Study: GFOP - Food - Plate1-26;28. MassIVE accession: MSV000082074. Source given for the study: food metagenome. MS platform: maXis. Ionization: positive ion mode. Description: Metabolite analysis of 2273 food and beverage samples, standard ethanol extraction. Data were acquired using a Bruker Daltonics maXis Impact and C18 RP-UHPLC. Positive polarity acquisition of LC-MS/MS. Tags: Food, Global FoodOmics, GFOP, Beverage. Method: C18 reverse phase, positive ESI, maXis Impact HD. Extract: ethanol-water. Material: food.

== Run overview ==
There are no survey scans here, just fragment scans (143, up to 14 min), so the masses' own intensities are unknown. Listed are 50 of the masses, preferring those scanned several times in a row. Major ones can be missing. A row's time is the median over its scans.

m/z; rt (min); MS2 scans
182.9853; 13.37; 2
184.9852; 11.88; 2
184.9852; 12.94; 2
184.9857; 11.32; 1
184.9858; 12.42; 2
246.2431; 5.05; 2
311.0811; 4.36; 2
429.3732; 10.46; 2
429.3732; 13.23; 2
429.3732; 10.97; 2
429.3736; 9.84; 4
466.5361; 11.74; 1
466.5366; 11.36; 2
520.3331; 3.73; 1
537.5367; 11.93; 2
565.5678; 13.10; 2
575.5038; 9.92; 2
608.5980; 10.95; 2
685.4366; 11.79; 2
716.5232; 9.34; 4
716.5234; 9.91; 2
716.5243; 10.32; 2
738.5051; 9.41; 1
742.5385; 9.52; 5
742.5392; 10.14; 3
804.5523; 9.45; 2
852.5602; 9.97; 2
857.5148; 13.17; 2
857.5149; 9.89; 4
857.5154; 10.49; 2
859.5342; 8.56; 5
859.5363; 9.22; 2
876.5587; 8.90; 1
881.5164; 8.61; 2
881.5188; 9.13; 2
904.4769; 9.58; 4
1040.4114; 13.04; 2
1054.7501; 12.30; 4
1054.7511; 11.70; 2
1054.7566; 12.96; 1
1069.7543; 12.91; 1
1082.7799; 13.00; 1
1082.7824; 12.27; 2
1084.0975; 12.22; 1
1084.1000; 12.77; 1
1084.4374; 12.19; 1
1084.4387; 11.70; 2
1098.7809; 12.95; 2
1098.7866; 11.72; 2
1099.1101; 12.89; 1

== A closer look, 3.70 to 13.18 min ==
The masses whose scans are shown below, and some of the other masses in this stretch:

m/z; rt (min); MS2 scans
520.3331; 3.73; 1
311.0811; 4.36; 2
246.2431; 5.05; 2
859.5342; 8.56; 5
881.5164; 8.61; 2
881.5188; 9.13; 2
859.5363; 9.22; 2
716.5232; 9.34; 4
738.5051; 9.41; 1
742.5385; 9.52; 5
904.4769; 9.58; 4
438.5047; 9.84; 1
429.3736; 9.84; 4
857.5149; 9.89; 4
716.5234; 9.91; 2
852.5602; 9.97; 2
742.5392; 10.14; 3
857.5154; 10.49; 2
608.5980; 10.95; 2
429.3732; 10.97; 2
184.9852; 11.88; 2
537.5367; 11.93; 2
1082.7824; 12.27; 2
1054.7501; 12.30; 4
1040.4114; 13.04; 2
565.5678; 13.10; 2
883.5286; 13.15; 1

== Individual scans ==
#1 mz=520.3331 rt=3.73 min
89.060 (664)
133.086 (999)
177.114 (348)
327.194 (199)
Ion formula C22H50NO12+; adduct and structure open. Class: Organooxygen compounds.
Assigned peaks:
  177.114 = C11H15NO+•
  133.086 = C6H13O3+
  89.060 = C4H9O2+

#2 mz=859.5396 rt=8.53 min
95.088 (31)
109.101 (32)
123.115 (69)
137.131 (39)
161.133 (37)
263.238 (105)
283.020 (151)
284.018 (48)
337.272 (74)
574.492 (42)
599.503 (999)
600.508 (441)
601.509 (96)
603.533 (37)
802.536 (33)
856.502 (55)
Tentatively the lipid PI 36:4 (C45H79O13P, [M+H]+).
Assigned peaks:
  599.503 = C39H67O4+
  337.272 = C21H37O3+
  283.020 = C8H12O9P+

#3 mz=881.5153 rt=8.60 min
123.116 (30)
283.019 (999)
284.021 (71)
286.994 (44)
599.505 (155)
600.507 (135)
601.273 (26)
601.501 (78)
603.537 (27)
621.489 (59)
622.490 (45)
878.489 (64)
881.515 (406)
Elutes with scan 2, and the two masses fit one molecule, C45H79O13P, as [M+H]+ there and [M+Na]+ here. So this ion is probably C45H79NaO13P+.

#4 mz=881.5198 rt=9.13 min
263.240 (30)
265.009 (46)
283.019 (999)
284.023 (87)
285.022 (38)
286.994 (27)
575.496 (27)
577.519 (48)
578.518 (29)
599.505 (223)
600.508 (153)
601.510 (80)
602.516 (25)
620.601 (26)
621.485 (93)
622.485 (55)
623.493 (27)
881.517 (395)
Ion C45H79NaO13P+, likely [M+Na]+ of C45H79O13P; structure open. Class: Glycerophospholipids.
Assigned peaks:
  881.517 = C45H79NaO13P+ (precursor)
  599.505 = C39H67O4+

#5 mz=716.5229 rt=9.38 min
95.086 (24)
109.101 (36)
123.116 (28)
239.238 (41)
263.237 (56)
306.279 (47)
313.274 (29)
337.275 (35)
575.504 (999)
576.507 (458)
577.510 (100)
Level 3: PE 34:2 | C39H74NO8P | [M+H]+. Sum composition; the individual chains are not resolved.
Assigned peaks:
  575.504 = C37H67O4+
  306.279 = C20H36NO+
  239.238 = C16H31O+

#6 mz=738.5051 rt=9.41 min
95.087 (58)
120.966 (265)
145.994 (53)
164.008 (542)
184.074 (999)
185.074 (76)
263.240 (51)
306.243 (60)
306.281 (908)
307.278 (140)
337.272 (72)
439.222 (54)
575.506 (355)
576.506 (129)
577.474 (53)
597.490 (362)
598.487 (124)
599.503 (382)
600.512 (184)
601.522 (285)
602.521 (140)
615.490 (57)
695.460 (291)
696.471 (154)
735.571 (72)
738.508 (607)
Appears at about the same time as scan 5, and the two masses fit one molecule, C39H74NO8P, as [M+H]+ there and [M+Na]+ here. So this ion is probably C39H74NNaO8P+.
Assigned peaks:
  738.508 = C39H74NNaO8P+ (precursor)
  695.460 = C37H69NaO8P+
  615.490 = C37H69NaO3P+
  599.503 = C37H68NaO4+
  575.506 = C37H67O4+
  439.222 = C21H37NaO6P+
  306.243 = C19H32NO2+
  164.008 = C2H8NNaO4P+

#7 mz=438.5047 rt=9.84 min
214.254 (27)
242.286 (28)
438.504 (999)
Ion formula C30H64N+; adduct and structure open. Class: Organonitrogen compounds.
Ranked candidates for C30H64N [M]+:
  Dimethyl-ditetradecylammonium, CCCCCCCCCCCCCC[N+](C)(C)CCCCCCCCCCCCCC 0.29
  none of these 0.71
Assigned peaks:
  438.504 = C30H64N+ (precursor)
  242.286 = C16H36N+

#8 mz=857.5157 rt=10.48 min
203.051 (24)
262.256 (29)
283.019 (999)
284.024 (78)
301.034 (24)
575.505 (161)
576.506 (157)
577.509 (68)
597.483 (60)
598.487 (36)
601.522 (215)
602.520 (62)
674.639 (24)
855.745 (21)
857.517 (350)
Ion C43H79NaO13P+, likely [M+Na]+ of C43H79O13P; structure open. Class: Glycerophospholipids.
Assigned peaks:
  857.517 = C43H79NaO13P+ (precursor)
  601.522 = C39H69O4+
  575.505 = C37H67O4+
  283.019 = C6H13NaO9P+

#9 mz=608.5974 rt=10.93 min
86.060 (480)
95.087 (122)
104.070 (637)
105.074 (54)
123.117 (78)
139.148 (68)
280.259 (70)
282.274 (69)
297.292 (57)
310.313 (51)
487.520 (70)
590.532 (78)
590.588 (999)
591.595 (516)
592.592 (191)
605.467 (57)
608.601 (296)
Ion formula C39H78NO3+; adduct and structure open.
Assigned peaks:
  608.601 = C39H78NO3+ (precursor)
  590.588 = C39H76NO2+
  139.148 = C10H19+
  123.117 = C9H15+
  104.070 = C4H10NO2+
  86.060 = C4H8NO+

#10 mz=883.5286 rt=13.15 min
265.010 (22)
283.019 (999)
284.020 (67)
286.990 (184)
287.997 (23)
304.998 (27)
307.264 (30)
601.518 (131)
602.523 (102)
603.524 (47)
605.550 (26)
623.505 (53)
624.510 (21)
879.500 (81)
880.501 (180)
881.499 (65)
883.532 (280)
Ion C45H81NaO13P+, likely [M+Na]+ of C45H81O13P; structure open. Class: Glycerophospholipids.
Assigned peaks:
  883.532 = C45H81NaO13P+ (precursor)
  283.019 = C6H13NaO9P+

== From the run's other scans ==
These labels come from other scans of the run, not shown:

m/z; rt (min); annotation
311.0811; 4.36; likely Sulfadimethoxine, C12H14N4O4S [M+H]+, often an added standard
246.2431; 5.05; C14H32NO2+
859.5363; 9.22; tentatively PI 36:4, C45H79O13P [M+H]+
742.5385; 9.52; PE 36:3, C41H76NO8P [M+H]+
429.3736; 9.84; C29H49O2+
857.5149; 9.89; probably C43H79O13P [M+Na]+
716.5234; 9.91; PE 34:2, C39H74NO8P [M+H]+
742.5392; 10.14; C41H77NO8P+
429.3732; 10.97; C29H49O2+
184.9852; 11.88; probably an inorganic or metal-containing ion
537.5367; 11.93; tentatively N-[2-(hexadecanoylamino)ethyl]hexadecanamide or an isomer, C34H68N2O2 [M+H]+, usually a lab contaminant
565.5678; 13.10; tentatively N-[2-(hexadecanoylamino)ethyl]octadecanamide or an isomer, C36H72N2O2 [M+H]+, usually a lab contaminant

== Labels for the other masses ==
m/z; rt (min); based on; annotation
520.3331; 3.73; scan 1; C22H50NO12+
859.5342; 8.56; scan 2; tentatively PI 36:4, C45H79O13P [M+H]+
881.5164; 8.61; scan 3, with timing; probably [M+Na]+ of the molecule that gives 859.5342 (tentatively PI 36:4)
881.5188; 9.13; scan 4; probably C45H79O13P [M+Na]+
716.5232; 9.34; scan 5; PE 34:2, C39H74NO8P [M+H]+
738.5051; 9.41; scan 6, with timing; probably [M+Na]+ of the molecule that gives 716.5232 (PE 34:2)
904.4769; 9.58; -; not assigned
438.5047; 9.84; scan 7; C30H64N+
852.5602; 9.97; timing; probably [M+NH4]+ of the molecule that gives 857.5149 (C43H79O13P)
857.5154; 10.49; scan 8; probably C43H79O13P [M+Na]+
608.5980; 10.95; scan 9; C39H78NO3+
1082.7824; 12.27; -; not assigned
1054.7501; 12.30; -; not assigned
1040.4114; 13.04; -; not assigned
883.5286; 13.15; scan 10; probably C45H81O13P [M+Na]+

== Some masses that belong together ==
- At 8.56 min, 2 masses probably come from one molecule, tentatively PI 36:4 (C45H79O13P): 859.5342 [M+H]+ and 881.5164 [M+Na]+.
- At 9.34 min, 2 masses probably come from one molecule, PE 34:2 (C39H74NO8P): 716.5232 [M+H]+ and 738.5051 [M+Na]+.
- At 9.89 min, 2 masses probably come from one molecule, C43H79O13P: 857.5149 [M+Na]+ and 852.5602 [M+NH4]+.